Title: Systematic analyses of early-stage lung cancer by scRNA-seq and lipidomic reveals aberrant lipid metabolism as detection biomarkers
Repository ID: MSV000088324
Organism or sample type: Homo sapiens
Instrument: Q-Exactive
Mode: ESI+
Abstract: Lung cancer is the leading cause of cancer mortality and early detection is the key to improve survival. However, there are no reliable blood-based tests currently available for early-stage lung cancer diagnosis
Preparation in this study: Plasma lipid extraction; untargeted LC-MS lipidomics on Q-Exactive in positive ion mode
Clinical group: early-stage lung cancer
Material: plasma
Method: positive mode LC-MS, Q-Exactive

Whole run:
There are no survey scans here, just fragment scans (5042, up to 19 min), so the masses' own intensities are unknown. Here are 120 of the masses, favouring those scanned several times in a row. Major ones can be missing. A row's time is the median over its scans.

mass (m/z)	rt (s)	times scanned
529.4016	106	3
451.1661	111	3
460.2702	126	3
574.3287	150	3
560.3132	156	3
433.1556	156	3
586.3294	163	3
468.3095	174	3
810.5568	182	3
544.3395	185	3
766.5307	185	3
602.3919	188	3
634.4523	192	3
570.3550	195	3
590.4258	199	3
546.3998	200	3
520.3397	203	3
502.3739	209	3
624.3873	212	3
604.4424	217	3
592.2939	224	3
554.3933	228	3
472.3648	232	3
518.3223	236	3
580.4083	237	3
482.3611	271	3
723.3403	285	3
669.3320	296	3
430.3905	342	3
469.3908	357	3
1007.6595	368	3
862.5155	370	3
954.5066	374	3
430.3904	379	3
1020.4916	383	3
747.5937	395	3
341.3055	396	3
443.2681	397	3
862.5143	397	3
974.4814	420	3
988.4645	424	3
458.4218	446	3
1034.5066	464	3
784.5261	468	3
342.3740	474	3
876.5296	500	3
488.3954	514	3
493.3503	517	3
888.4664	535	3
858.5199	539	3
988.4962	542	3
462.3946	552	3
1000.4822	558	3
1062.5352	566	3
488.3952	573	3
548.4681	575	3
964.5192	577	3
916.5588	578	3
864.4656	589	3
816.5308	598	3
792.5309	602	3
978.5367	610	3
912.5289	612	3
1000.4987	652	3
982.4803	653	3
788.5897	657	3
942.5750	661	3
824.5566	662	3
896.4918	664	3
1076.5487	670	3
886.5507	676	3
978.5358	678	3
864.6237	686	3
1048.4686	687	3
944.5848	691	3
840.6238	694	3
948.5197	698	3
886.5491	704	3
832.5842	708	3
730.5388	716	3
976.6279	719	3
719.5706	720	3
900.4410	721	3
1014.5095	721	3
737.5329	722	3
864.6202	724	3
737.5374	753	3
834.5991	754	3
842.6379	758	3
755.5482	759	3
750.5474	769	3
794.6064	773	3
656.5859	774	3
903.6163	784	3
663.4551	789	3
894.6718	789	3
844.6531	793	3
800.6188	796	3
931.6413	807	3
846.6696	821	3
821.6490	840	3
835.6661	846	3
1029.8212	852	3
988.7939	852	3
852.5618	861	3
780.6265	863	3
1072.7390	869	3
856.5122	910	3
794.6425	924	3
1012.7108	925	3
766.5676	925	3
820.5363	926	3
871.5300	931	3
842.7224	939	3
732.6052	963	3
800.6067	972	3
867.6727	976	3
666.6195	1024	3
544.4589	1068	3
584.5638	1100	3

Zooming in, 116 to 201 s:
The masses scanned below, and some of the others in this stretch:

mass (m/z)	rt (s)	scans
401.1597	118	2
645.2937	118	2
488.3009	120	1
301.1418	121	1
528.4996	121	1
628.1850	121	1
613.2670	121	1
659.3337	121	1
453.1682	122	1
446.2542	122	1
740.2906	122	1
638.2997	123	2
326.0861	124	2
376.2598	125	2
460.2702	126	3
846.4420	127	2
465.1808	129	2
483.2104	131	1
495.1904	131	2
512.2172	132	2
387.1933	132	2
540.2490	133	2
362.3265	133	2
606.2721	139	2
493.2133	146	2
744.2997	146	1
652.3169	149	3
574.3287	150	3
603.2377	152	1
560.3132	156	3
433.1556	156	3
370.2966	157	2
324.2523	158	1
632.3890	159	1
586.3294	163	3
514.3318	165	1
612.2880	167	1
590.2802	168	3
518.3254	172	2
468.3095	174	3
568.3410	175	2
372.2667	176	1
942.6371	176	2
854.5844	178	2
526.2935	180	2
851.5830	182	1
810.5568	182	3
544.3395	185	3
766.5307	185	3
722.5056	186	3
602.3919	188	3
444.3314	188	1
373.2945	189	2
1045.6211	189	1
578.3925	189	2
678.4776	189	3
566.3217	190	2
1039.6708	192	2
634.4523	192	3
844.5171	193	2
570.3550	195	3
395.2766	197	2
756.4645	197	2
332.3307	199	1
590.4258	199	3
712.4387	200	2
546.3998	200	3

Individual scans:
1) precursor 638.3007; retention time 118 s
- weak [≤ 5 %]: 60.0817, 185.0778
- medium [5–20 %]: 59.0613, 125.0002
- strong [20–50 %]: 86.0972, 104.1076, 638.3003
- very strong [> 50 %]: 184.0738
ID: By mass alone: 104.1076 C5H14NO+, 86.0972 C5H12N+, 59.0613 C2H7N2+. Commonly read as 104.1076 (choline), though other structures fit. No confident formula. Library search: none.

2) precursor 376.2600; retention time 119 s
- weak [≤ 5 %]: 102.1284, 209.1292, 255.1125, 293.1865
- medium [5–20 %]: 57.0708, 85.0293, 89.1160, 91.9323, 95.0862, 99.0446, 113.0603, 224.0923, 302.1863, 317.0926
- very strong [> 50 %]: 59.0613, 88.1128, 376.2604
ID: Best ion formula, uncertain: C21H34N3O3+. This scan alone may not settle the call.
Ranked candidates for C21H33N3O3 [M+H]+: 26% CC(C)(C)C(=O)Nc1cc(NC(=O)C(C)(C)C)cc(NC(=O)C(C)(C)C)c1 | 5% CC(C)(C)C(=O)c1c(N)c(C(=O)C(C)(C)C)c(N)c(C(=O)C(C)(C)C)c1N | 4% CC(C)(C)C(=O)Nc1cccc(NC(=O)C(C)(C)C)c1NC(=O)C(C)(C)C | 65% something else
Fragment ions: 57.0708 C4H9+ | 59.0613 C2H7N2+ | 85.0293 C4H5O2+ | 88.1128 C5H14N+ | 95.0862 C7H11+ | 99.0446 C5H7O2+ | 113.0603 C6H9O2+ | 302.1863 C17H24N3O2+ (C4H10O lost) | 376.2604 precursor

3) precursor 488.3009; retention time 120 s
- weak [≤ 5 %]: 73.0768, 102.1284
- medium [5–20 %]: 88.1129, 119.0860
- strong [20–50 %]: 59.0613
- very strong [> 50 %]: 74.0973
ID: [M+Na]+ of C26H43NO6; best candidate, uncertain: glycocholic acid, CC(CCC(=O)NCC(=O)O)C1CCC2C3C(O)CC4CC(O)CCC4(C)C3CC(O)C12C. Another ion of the same compound would help confirm this.
Fragment ions: 74.0973 C4H12N+ | 88.1129 C5H14N+ | 119.0860 C9H11+

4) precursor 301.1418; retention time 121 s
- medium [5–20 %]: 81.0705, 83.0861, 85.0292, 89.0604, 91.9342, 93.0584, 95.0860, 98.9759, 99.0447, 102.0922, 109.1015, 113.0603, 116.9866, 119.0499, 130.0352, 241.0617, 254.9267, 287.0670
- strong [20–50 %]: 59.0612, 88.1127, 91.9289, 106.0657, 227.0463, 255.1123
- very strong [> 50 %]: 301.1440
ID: By mass alone: 109.1015 C8H13+, 106.0657 C7H8N+, 95.0860 C7H11+, 89.0604 C4H9O2+, 88.1127 C5H14N+, 85.0292 C4H5O2+, 83.0861 C6H11+, 81.0705 C6H9+, 59.0612 C2H7N2+. Commonly read as 89.0604 (polyethylene glycol unit), though other structures fit. Candidate ion formulas, none certain: C14H17N6O2+, score 0.08. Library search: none.

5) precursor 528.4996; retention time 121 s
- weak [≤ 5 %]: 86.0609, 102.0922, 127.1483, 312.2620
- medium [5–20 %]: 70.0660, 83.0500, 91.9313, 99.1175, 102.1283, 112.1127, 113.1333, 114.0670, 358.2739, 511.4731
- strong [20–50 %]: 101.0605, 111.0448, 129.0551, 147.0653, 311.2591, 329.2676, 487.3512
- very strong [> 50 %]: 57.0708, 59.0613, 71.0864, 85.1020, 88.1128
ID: Composition C32H66NO4+; not identified further. Likely class: Fatty Acyls.
Fragment ions: 57.0708 C4H9+ | 71.0864 C5H11+ | 83.0500 C5H7O+ | 85.1020 C6H13+ | 99.1175 C7H15+ | 101.0605 C5H9O2+ | 111.0448 C6H7O2+ | 113.1333 C8H17+ | 129.0551 C6H9O3+ | 147.0653 C6H11O4+ | 511.4731 C32H63O4+ (NH3 lost)

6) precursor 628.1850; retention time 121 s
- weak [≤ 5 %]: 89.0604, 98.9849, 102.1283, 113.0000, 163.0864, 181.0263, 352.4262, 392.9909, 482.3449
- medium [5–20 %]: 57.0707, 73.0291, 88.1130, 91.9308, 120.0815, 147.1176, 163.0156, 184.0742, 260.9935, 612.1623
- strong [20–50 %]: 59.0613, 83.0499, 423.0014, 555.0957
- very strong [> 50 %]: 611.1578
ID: By mass alone: 147.1176 C11H15+, 120.0815 C8H10N+, 88.1130 C5H14N+, 73.0291 C3H5O2+, 59.0613 C2H7N2+, 57.0707 C4H9+. No confident formula. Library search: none.

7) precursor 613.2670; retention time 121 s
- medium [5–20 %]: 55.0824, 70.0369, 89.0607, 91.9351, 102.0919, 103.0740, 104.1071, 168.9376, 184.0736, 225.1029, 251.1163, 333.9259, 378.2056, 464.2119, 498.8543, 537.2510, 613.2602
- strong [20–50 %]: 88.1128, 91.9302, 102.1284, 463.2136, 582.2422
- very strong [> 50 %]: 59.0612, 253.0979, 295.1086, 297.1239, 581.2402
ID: Ion C34H37N4O7+, likely [M+H]+ of C34H36N4O7; structure open. Likely class: Tetrapyrroles and derivatives.
Fragment ions: 59.0612 C2H7N2+ | 88.1128 C5H14N+ | 102.0919 C5H12NO+ | 102.1284 C6H16N+ | 104.1071 C5H14NO+ | 225.1029 C14H13N2O+ | 251.1163 C11H15N4O3+ | 253.0979 C15H13N2O2+ | 295.1086 C17H15N2O3+ | 297.1239 C17H17N2O3+ | 378.2056 C19H28N3O5+ | 537.2510 C32H33N4O4+ (C2H4O3 lost) | 581.2402 C33H33N4O6+ (CH4O lost)

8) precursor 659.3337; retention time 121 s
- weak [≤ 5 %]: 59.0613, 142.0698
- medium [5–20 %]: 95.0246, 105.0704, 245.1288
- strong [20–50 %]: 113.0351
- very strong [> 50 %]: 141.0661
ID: By mass alone: 141.0661 C6H9N2O2+, 113.0351 C4H5N2O2+, 105.0704 C8H9+, 95.0246 C4H3N2O+. No confident formula. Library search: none.

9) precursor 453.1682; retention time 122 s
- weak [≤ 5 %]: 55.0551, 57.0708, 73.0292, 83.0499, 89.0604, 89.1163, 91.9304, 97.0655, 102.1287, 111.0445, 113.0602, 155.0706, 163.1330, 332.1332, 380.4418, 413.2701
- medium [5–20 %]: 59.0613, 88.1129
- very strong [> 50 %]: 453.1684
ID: By mass alone: 102.1287 C6H16N+, 89.0604 C4H9O2+, 88.1129 C5H14N+, 59.0613 C2H7N2+, 57.0708 C4H9+. Commonly read as 89.0604 (polyethylene glycol unit), though other structures fit. No confident formula. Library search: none.

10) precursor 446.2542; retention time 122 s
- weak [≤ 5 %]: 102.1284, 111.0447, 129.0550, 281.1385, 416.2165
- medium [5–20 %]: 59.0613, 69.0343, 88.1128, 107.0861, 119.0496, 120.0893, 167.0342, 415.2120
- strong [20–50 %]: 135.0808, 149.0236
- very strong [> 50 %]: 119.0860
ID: Ion C25H36NO6+, likely [M+NH4]+ of C25H32O6; structure open. This scan alone may not settle the call.
Ranked candidates for C25H32O6 [M+NH4]+: 12% Cc1ccc(C2OC(C(O)CO)C3OC(c4ccc(C)c(C)c4)OC(C)C3O2)cc1C | 8% Cc1ccc(C2OC3COC(c4ccc(C(C)C)cc4)OC3C(C(O)CO)O2)cc1C | 5% Cc1ccc(C2OCC3OC(c4ccc(C(C)C)cc4)OC(C(O)CO)C3O2)cc1C | 75% something else
Fragment ions: 69.0343 C4H5O+ | 107.0861 C8H11+ | 119.0496 C8H7O+ | 119.0860 C9H11+ | 135.0808 C9H11O+ | 149.0236 C8H5O3+ | 167.0342 C8H7O4+ | 281.1385 C15H21O5+ | 415.2120 C24H31O6+ (CH5N lost)

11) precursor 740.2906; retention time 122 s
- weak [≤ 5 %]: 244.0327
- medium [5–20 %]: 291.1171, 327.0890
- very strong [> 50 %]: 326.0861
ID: Candidate ion formulas, none certain: C38H46NO14+, score 0.09. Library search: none.

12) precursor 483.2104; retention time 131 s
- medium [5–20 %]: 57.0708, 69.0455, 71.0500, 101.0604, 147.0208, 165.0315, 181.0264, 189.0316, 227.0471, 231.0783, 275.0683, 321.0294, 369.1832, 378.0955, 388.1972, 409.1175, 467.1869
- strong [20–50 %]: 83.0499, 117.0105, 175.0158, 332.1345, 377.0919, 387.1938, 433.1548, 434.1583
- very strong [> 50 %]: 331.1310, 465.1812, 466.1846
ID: Best ion formula, uncertain: C20H38NO8P2+. The selected precursor is its M+1 isotope peak.

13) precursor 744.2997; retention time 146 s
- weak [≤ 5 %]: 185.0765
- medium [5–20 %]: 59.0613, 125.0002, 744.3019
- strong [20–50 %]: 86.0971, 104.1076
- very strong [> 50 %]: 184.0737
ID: By mass alone: 104.1076 C5H14NO+, 86.0971 C5H12N+, 59.0613 C2H7N2+. Commonly read as 104.1076 (choline), though other structures fit. No confident formula. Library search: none.

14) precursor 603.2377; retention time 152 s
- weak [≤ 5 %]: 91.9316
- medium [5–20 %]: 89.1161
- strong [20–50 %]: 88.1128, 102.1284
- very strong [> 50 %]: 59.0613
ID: By mass alone: 102.1284 C6H16N+, 88.1128 C5H14N+, 59.0613 C2H7N2+. Candidate ion formulas, none certain: C24H40N2NaO14+, score 0.09. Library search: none.

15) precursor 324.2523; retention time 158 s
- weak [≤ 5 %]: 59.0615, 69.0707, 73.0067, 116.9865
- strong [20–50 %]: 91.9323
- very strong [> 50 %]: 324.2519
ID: By mass alone: 69.0707 C5H9+, 59.0615 C2H7N2+. No confident formula. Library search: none.

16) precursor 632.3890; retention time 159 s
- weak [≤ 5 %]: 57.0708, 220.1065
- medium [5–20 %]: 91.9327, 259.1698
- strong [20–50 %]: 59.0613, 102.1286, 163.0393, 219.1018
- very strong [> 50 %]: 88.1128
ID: By mass alone: 102.1286 C6H16N+, 88.1128 C5H14N+, 59.0613 C2H7N2+. No confident formula. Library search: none.

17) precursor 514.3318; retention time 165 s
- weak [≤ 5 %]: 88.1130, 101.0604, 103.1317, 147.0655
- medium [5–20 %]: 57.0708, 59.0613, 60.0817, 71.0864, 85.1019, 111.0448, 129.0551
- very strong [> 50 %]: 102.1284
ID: By mass alone: 102.1284 C6H16N+, 85.1019 C6H13+, 71.0864 C5H11+, 60.0817 C3H10N+, 59.0613 C2H7N2+, 57.0708 C4H9+. No confident formula. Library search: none.

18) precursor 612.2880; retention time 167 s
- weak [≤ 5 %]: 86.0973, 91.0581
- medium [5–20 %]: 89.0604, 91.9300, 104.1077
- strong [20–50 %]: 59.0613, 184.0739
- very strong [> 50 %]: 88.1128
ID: By mass alone: 104.1077 C5H14NO+, 89.0604 C4H9O2+, 88.1128 C5H14N+, 59.0613 C2H7N2+. No confident formula. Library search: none.

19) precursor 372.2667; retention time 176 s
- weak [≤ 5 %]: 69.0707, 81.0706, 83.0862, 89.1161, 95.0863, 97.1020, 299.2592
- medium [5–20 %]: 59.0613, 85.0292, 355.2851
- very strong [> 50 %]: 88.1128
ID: By mass alone: 88.1128 C5H14N+, 85.0292 C4H5O2+, 59.0613 C2H7N2+. Candidate ion formulas, none certain: C20H39NO3P+, score 0.31. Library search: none.

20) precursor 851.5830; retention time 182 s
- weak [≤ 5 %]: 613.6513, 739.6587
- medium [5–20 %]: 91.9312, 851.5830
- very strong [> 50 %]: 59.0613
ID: Best ion formula, uncertain: C43H83N2O14+. Another ion of the same compound would help confirm this.
Fragment ions: 59.0613 C2H7N2+ | 851.5830 precursor

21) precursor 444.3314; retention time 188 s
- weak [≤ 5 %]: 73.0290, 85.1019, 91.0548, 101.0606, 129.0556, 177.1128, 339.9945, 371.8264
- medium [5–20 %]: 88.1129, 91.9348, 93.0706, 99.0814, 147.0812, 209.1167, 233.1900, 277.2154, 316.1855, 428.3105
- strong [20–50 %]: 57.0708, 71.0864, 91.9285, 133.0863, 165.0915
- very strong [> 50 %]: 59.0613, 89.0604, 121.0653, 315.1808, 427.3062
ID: Composition C24H46NO6+; not identified further. Likely class: Benzene and substituted derivatives.
Fragment ions: 57.0708 C4H9+ | 71.0864 C5H11+ | 73.0290 C3H5O2+ | 91.0548 C7H7+ | 93.0706 C7H9+ | 99.0814 C6H11O+ | 101.0606 C5H9O2+ | 121.0653 C8H9O+ | 129.0556 C6H9O3+ | 147.0812 C10H11O+ | 165.0915 C10H13O2+ | 233.1900 C16H25O+ | 315.1808 C16H27O6+ | 427.3062 C24H43O6+ (NH3 lost)

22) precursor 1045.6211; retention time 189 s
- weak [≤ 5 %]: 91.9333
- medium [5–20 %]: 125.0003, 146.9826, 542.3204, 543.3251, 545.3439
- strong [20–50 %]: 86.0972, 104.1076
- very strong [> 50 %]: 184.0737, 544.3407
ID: By mass alone: 104.1076 C5H14NO+, 86.0972 C5H12N+. Commonly read as 104.1076 (choline), though other structures fit. No confident formula. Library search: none.

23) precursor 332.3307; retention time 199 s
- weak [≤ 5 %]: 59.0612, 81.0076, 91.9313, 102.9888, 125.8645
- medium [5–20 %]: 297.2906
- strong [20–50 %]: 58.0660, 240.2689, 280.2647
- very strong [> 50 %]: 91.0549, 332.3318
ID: [M]+ of C23H42N; a weak lead is Benzyl-dimethyl-tetradecylammonium, CCCCCCCCCCCCCC[N+](C)(C)Cc1ccccc1 or something close to it. This scan alone may not settle the call.
Fragment ions: 58.0660 C3H8N+ | 91.0549 C7H7+ | 240.2689 C16H34N+ (C7H8 lost) | 332.3318 precursor

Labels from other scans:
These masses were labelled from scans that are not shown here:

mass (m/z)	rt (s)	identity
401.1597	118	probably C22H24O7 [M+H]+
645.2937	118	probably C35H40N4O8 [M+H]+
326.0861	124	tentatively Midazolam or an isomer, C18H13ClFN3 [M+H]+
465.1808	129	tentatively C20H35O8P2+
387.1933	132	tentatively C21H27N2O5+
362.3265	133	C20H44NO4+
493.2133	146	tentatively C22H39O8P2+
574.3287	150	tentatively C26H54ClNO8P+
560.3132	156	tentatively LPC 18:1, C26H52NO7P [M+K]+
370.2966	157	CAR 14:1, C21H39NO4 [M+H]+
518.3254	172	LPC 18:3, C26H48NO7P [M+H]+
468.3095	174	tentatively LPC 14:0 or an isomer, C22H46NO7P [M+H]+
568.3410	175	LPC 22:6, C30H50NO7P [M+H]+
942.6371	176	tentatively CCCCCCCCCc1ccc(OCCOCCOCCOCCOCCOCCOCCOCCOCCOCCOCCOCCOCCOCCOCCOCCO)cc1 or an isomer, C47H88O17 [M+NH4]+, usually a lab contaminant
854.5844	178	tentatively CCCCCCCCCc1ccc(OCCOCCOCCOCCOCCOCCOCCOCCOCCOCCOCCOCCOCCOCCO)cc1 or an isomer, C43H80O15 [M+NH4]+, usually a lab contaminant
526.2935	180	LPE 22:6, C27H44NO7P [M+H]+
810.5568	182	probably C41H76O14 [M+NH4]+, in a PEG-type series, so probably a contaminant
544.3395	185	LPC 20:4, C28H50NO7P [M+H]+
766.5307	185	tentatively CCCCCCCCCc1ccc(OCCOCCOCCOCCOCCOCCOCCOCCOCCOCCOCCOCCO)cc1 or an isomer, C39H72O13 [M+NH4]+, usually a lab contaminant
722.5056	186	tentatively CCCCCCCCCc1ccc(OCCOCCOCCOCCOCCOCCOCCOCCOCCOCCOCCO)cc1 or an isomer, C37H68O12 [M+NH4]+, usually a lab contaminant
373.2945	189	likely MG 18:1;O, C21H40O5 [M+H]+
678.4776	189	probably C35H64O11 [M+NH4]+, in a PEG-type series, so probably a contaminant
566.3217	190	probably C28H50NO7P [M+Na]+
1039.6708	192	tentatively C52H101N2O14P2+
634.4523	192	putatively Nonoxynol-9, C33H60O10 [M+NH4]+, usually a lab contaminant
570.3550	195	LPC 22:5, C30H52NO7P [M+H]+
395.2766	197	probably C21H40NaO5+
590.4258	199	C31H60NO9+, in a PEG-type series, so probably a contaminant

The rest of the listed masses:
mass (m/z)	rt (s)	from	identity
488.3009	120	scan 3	tentatively glycocholic acid, C26H43NO6 [M+Na]+
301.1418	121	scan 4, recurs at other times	unassigned (perhaps background, or a peak's tail)
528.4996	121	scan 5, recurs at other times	C32H66NO4+ (perhaps background, or a peak's tail)
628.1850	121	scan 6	unassigned
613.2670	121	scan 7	probably C34H36N4O7 [M+H]+
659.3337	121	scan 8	unassigned
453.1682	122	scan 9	unassigned
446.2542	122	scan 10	probably C25H32O6 [M+NH4]+
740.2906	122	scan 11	unassigned
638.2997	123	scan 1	unassigned
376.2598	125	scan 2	tentatively C21H34N3O3+
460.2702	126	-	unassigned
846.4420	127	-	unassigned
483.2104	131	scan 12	perhaps an isotope peak of C20H38NO8P2+
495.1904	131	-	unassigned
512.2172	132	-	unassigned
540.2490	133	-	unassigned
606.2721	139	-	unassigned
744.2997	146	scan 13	unassigned
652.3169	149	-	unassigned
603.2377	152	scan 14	unassigned
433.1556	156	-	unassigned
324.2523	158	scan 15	unassigned
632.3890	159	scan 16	unassigned
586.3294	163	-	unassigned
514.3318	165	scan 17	unassigned
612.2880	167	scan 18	unassigned
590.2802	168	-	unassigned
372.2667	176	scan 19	unassigned
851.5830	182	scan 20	tentatively C43H83N2O14+
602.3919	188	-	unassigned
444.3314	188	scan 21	C24H46NO6+
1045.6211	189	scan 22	unassigned
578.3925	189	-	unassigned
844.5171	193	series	probably a PEG-type polymer or detergent, in a series with steps of C2H4O
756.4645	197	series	probably a PEG-type polymer or detergent, in a series with steps of C2H4O
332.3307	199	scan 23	tentatively Benzyl-dimethyl-tetradecylammonium or an isomer, C23H42N [M]+, usually a lab contaminant
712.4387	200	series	probably a PEG-type polymer or detergent, in a series with steps of C2H4O
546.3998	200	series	probably a PEG-type polymer or detergent, in a series with steps of C2H4O